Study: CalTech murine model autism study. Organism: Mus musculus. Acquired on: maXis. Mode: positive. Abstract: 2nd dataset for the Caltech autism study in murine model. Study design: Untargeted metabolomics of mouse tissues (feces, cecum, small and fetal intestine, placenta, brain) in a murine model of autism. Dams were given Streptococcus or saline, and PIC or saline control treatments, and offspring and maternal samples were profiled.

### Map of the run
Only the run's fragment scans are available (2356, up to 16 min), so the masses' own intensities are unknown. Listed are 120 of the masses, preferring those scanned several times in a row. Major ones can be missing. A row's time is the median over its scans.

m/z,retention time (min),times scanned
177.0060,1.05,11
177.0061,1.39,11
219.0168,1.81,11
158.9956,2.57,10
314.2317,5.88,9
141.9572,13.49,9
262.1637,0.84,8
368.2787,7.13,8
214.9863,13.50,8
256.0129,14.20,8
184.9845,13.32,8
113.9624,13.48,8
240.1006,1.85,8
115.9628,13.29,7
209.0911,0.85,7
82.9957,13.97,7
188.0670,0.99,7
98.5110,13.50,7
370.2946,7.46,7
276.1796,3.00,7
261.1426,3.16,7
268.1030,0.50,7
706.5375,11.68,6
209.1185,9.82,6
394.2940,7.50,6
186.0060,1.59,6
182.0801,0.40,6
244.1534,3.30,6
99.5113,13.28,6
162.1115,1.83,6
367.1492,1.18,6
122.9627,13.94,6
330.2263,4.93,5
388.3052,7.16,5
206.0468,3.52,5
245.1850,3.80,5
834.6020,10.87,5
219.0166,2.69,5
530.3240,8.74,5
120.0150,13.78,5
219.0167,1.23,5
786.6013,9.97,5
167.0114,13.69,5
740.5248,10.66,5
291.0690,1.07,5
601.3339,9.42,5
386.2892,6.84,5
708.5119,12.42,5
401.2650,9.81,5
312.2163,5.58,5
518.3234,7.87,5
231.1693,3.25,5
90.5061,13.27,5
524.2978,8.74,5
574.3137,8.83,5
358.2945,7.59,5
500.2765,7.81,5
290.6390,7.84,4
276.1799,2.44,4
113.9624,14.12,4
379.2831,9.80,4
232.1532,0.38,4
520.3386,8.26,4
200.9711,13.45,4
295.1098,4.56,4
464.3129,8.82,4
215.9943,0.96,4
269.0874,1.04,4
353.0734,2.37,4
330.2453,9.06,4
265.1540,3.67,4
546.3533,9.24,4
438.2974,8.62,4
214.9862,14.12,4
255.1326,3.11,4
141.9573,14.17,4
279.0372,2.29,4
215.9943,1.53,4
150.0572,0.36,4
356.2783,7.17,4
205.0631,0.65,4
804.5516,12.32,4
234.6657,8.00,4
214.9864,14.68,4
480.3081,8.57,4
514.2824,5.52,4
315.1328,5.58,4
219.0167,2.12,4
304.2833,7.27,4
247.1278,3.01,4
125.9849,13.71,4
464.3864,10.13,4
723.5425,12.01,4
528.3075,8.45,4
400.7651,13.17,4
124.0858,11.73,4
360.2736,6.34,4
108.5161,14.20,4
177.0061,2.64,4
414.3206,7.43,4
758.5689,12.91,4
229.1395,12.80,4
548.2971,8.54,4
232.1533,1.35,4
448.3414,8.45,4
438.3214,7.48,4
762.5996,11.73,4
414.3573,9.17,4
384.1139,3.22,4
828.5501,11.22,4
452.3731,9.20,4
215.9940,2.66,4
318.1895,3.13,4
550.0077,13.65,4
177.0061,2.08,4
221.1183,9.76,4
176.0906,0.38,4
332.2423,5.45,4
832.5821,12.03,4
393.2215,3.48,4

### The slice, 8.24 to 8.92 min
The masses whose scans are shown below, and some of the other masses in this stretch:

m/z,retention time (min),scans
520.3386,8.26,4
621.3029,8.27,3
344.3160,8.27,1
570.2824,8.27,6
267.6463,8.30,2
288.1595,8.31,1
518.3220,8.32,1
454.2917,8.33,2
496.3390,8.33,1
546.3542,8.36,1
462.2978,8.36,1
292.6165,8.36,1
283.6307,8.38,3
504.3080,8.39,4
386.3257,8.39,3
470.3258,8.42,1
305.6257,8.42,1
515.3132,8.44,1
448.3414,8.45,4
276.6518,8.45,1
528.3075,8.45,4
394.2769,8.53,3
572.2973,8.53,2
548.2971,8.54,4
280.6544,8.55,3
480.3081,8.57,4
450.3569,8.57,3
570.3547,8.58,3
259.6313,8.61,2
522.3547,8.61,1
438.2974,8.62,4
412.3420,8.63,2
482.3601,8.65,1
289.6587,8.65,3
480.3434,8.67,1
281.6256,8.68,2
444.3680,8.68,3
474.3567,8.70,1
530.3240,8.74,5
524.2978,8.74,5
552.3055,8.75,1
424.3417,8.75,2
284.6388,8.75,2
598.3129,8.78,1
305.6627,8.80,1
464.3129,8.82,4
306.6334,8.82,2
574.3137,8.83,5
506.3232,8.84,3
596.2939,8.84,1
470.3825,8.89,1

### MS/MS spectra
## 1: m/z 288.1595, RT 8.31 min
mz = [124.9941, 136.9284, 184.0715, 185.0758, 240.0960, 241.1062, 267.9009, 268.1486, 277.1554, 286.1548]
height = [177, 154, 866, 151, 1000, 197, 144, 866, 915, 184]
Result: No annotation.

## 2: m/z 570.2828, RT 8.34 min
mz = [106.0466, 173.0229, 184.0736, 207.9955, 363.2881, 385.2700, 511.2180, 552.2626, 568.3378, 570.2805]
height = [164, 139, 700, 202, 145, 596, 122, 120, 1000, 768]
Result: Composition C28H45NO9P+; not identified further. Likely class: Glycerophospholipids. This scan alone may not settle the call.
Annotated peaks: m/z 363.2881 C23H39O3+ | m/z 570.2805 C28H45NO9P+ precursor

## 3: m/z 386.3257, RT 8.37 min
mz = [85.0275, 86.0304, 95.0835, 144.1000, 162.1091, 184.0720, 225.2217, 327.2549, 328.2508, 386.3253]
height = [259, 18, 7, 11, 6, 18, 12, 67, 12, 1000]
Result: Composition C22H44NO4+; not identified further. This scan alone may not settle the call.
Annotated peaks: m/z 85.0275 C4H5O2+ | m/z 144.1000 C7H14NO2+ | m/z 386.3253 C22H44NO4+ precursor

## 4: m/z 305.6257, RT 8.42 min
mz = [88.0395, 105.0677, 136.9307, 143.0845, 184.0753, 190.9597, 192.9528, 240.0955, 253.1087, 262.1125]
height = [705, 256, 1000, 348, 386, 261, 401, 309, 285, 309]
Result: Fragments with one fitting formula: 88.0395 C3H6NO2+.

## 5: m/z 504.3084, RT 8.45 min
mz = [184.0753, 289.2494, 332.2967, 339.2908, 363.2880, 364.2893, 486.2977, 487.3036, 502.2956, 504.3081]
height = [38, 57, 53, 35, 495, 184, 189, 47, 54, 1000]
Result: Best ion formula, uncertain: C25H47NO7P+. Likely class: Glycerophospholipids. This scan alone may not settle the call.
Annotated peaks: m/z 184.0753 C12H10NO+ | m/z 289.2494 C20H33O+ | m/z 363.2880 C23H39O3+ (C2H8NO4P lost) | m/z 504.3081 C25H47NO7P+ precursor

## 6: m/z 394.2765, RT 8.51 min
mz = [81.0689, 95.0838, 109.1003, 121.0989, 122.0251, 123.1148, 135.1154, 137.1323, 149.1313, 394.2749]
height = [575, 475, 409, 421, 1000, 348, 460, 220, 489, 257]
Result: Composition C23H40NO2S+; not identified further.

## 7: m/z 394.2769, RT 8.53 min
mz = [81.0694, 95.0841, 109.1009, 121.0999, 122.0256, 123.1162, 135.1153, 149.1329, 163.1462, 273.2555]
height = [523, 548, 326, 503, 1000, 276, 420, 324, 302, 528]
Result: [M+H]+ of C23H39NO2S; a weak lead is S-geranylgeranyl-cysteine, CC(C)=CCCC(C)=CCCC(C)=CCCC(C)=CCSCC(N)C(=O)O or something close to it. Likely class: Prenol lipids.
Ranked candidates for C23H39NO2S [M+H]+: S-geranylgeranyl-cysteine, CC(C)=CCCC(C)=CCCC(C)=CCCC(C)=CCSCC(N)C(=O)O, p=0.34 | CC(C)=CCCC(C)=CCC(C=C(C)CCC=C(C)C)SCC(N)C(=O)O, p=0.06 | CC(C)=CCCC(C)=CCCC(C)=CCCC(C)=CCNC(CS)C(=O)O, p=0.05 | CC(C)=CCCC(C)=CCCC(C)=CCCC(C)=CCOC(=O)C(N)CS, p=0.03 | something else, p=0.52
Annotated peaks: m/z 81.0694 C6H9+ | m/z 95.0841 C7H11+ | m/z 109.1009 C8H13+ | m/z 121.0999 C9H13+ | m/z 122.0256 C3H8NO2S+ | m/z 123.1162 C9H15+ | m/z 135.1153 C10H15+ | m/z 163.1462 C12H19+ | m/z 273.2555 C20H33+ (C3H7NO2S lost)

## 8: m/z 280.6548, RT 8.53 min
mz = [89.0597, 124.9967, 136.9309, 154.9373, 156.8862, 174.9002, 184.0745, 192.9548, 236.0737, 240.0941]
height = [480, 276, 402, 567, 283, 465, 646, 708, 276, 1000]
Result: Likely inorganic or metal-containing ion. This scan alone may not settle the call.

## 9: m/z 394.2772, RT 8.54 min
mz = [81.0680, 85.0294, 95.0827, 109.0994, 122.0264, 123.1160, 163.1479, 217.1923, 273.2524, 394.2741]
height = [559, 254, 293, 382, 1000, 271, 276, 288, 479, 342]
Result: Composition C23H40NO2S+; not identified further. This scan alone may not settle the call. Much of the strong signal is not assigned to this ion.

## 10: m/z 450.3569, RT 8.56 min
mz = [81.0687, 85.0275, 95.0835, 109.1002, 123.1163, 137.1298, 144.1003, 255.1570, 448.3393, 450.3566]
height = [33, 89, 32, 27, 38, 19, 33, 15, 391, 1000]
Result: Best ion formula, uncertain: C27H48NO4+.

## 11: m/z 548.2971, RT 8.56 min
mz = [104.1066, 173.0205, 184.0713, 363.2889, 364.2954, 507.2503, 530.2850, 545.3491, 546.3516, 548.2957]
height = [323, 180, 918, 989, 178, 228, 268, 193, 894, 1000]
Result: Probably LPS 20:3, C26H46NO9P, as [M+H]+.
Annotated peaks: m/z 104.1066 C5H14NO+ | m/z 173.0205 C3H10O6P+ | m/z 184.0713 C5H15NO4P+ | m/z 363.2889 C23H39O3+ (C3H8NO6P lost) | m/z 364.2954 C19H43NO3P+ (C7H4O6 lost) | m/z 530.2850 C26H45NO8P+ (H2O lost) | m/z 548.2957 C26H47NO9P+ precursor

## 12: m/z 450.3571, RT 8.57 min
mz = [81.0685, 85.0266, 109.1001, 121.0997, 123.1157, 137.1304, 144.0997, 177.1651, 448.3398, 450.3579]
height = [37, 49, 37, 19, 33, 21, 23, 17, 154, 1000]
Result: Best ion formula, uncertain: C27H48NO4+.

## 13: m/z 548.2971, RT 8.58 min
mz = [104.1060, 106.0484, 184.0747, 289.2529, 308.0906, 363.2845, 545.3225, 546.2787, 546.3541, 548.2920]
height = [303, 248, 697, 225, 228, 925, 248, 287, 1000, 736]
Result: Best ion formula, uncertain: C26H47NO9P+.

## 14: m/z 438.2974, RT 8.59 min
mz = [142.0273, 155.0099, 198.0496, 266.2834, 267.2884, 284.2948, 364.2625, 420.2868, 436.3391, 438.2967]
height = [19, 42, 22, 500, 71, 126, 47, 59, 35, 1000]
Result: Tentatively the lipid LPE O-16:1 (C21H44NO6P, [M+H]+). This scan alone may not settle the call.
Annotated peaks: m/z 155.0099 C3H8O5P+ | m/z 266.2834 C18H36N+ (C3H9O6P lost) | m/z 420.2868 C21H43NO5P+ (H2O lost) | m/z 438.2967 C21H45NO6P+ precursor

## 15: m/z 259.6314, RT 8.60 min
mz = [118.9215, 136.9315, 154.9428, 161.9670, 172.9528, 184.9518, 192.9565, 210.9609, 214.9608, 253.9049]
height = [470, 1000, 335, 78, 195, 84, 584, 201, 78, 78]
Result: Likely inorganic or metal-containing ion. This scan alone may not settle the call.

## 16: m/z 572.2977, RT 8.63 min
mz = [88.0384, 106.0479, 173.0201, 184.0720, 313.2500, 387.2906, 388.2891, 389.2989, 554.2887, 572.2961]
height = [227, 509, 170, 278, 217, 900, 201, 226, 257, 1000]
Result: Composition C28H47NO9P+; not identified further.

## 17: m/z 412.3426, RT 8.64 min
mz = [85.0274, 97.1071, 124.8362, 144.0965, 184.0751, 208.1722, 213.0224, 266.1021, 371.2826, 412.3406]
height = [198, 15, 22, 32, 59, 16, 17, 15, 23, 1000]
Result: Best ion formula, uncertain: C24H46NO4+. This scan alone may not settle the call.
Annotated peaks: m/z 85.0274 C4H5O2+ | m/z 412.3406 C24H46NO4+ precursor

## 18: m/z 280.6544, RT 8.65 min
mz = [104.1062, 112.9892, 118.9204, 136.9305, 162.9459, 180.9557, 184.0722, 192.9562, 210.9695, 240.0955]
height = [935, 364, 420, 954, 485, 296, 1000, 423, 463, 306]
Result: Likely inorganic or metal-containing ion.

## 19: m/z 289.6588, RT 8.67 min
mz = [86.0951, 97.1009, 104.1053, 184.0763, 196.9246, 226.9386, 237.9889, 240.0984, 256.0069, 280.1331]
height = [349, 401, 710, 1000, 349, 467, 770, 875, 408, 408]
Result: Fragments with one fitting formula: 86.0951 C5H12N+. Commonly read as 86.0951 (leucine or isoleucine immonium), though other structures fit.

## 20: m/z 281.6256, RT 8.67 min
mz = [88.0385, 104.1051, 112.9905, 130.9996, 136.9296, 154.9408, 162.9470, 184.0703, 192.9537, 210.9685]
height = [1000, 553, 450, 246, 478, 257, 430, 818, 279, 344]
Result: Unknown.

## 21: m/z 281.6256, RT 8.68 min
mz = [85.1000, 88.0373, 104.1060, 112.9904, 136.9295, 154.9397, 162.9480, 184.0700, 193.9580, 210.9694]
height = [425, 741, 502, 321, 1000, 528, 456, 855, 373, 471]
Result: No confident match or formula.

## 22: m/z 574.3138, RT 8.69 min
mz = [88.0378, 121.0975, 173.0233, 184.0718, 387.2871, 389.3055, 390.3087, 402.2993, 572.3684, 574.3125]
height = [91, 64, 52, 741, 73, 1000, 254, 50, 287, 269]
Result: C28H49NO9P+; most likely C28H48NO9P as [M+H]+. No structure assigned.

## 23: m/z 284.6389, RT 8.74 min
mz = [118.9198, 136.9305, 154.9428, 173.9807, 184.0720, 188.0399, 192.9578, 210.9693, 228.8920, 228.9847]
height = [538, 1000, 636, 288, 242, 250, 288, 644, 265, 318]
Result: Likely inorganic or metal-containing ion. This scan alone may not settle the call.

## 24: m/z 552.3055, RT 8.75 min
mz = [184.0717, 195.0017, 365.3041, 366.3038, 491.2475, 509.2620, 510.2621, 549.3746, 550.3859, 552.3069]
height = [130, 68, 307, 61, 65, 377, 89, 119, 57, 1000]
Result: Unassigned.

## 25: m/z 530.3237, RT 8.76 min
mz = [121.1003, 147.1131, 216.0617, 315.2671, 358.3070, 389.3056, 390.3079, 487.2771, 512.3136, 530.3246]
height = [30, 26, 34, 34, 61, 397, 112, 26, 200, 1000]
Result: Mass differences fit C2H8NO4P to 389.3056. Fragments with one fitting formula: 121.1003 C9H13+.

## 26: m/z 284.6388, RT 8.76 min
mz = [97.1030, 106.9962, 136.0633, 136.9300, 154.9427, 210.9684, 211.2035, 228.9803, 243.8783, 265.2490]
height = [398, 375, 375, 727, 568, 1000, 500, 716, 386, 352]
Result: Likely inorganic or metal-containing ion. This scan alone may not settle the call.

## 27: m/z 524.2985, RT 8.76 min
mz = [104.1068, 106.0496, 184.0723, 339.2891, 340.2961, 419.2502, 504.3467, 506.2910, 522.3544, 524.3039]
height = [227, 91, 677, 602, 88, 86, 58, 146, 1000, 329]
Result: Composition C24H47NO9P+; not identified further.
Annotated peaks: m/z 104.1068 C5H14NO+ | m/z 106.0496 C3H8NO3+ | m/z 184.0723 C5H15NO4P+ | m/z 339.2891 C21H39O3+ (C3H8NO6P lost) | m/z 419.2502 C21H40O6P+ (C3H7NO3 lost)

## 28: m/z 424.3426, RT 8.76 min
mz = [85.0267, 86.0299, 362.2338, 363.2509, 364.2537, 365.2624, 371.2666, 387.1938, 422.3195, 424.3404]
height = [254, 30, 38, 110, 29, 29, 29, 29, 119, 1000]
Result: Best ion formula, uncertain: C25H46NO4+. This scan alone may not settle the call.

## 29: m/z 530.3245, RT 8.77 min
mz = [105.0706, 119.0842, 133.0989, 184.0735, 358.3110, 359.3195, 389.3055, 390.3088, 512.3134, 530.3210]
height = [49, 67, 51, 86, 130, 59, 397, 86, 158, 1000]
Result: Composition C27H49NO7P+; not identified further. This scan alone may not settle the call.

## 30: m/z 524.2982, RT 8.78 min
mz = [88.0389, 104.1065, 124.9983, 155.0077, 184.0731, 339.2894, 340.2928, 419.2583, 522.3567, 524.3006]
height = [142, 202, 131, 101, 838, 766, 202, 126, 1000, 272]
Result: Composition C24H47NO9P+; not identified further.

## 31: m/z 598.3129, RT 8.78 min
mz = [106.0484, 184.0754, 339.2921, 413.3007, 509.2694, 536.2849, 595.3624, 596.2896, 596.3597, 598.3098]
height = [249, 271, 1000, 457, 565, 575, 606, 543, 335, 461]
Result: Fragments with one fitting formula: 106.0484 C3H8NO3+.

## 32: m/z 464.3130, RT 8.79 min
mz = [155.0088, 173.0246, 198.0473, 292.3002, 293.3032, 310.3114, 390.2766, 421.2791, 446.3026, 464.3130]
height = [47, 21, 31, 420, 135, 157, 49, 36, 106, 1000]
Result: Composition C23H47NO6P+; not identified further. This scan alone may not settle the call.

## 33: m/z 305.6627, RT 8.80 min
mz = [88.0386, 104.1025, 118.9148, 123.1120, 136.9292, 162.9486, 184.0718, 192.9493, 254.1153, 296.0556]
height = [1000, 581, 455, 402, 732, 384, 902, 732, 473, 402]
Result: Fragments with one fitting formula: 88.0386 C3H6NO2+.

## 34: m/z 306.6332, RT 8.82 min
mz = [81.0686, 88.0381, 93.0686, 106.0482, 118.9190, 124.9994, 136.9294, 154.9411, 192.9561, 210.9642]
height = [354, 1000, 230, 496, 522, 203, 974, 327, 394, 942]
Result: Fragments with one fitting formula: 106.0482 C3H8NO3+, 93.0686 C7H9+, 88.0381 C3H6NO2+, 81.0686 C6H9+.

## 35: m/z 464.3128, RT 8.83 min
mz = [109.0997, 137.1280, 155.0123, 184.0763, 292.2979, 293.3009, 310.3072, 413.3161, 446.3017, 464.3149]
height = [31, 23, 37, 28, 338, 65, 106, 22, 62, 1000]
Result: Mass differences fit H2O to 446.3017. Fragments with one fitting formula: 109.0997 C8H13+. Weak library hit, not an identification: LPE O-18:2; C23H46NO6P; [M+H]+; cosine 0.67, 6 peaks.

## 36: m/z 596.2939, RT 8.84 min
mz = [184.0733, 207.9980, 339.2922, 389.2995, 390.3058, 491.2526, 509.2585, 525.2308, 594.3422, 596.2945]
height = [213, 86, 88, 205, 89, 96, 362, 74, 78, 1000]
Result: Elutes with scan 22, and the two masses fit one molecule, C28H48NO9P, as [M+H]+ there and [M+Na]+ here. That would make the ion C28H48NNaO9P+.
Annotated peaks: m/z 389.2995 C23H42NaO3+ | m/z 596.2945 C28H48NNaO9P+ precursor

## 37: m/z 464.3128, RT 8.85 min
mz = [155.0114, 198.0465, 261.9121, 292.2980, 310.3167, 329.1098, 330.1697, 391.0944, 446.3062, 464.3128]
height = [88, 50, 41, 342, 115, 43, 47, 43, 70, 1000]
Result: Best ion formula, uncertain: C23H47NO6P+.

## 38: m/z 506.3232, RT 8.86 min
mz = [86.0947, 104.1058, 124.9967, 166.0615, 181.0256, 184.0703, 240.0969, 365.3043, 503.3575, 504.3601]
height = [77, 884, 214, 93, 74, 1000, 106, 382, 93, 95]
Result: Composition C25H49NO7P+; not identified further. Likely class: Glycerophospholipids. This scan alone may not settle the call.
Annotated peaks: m/z 104.1058 C5H14NO+ | m/z 166.0615 C5H13NO3P+ | m/z 181.0256 C5H10O5P+ | m/z 240.0969 C8H19NO5P+ | m/z 365.3043 C23H41O3+ (C2H8NO4P lost)

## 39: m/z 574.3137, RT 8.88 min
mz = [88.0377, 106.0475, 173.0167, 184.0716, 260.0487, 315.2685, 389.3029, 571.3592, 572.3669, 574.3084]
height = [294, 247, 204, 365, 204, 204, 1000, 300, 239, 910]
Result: Probably LPS 22:4, C28H48NO9P, as [M+H]+.
Annotated peaks: m/z 88.0377 C3H6NO2+ | m/z 184.0716 C5H15NO4P+ | m/z 389.3029 C25H41O3+ (C3H8NO6P lost) | m/z 574.3084 C28H49NO9P+ precursor

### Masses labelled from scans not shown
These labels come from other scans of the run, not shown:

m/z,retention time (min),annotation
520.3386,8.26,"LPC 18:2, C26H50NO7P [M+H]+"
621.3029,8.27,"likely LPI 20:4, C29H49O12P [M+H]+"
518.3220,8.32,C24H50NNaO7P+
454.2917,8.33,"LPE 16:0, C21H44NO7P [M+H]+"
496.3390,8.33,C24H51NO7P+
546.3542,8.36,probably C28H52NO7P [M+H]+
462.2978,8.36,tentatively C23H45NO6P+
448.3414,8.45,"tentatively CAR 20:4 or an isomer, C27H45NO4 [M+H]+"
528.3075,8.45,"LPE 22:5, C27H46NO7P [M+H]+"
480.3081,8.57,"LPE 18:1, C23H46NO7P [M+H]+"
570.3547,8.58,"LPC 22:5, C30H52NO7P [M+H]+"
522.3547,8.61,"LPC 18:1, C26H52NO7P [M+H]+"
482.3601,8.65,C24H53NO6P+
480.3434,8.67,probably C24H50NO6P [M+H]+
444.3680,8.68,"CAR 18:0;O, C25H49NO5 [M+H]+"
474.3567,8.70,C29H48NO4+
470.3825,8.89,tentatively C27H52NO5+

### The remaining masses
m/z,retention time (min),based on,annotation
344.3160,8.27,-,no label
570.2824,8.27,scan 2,probably C28H45NO9P+
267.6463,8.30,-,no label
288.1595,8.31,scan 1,no label
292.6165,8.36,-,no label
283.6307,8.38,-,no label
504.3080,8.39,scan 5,tentatively C25H47NO7P+
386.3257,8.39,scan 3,probably C22H44NO4+
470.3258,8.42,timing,probably [M+Na]+ of the molecule that gives 448.3414 (tentatively CAR 20:4 or an isomer)
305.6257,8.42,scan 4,no label
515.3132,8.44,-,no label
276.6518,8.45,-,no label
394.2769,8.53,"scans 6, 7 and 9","tentatively S-geranylgeranyl-cysteine or an isomer, C23H39NO2S [M+H]+"
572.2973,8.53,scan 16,probably C28H47NO9P+
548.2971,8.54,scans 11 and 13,"likely LPS 20:3, C26H46NO9P [M+H]+"
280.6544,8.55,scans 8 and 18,probably an inorganic or metal-containing ion
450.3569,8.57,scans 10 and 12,tentatively C27H48NO4+
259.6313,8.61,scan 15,probably an inorganic or metal-containing ion
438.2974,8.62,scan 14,"tentatively LPE O-16:1, C21H44NO6P [M+H]+"
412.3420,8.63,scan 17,tentatively C24H46NO4+
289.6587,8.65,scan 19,no label
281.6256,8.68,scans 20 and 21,no label
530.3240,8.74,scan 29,probably C27H49NO7P+
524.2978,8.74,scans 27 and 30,C24H47NO9P+
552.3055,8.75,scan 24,no label
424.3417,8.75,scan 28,tentatively C25H46NO4+
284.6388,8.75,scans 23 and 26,probably an inorganic or metal-containing ion
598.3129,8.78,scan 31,no label
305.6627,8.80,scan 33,no label
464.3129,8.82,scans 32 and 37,probably C23H47NO6P+
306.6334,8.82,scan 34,no label
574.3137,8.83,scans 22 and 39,"likely LPS 22:4, C28H48NO9P [M+H]+"
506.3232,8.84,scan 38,probably C25H49NO7P+
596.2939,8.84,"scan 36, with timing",probably [M+Na]+ of the molecule that gives 574.3137 (likely LPS 22:4)

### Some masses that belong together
- At 8.45 min, 2 masses probably come from one molecule, tentatively CAR 20:4 or an isomer (C27H45NO4): 448.3414 [M+H]+ and 470.3258 [M+Na]+.
- At 8.83 min, 2 masses probably come from one molecule, likely LPS 22:4 (C28H48NO9P): 574.3137 [M+H]+ and 596.2939 [M+Na]+.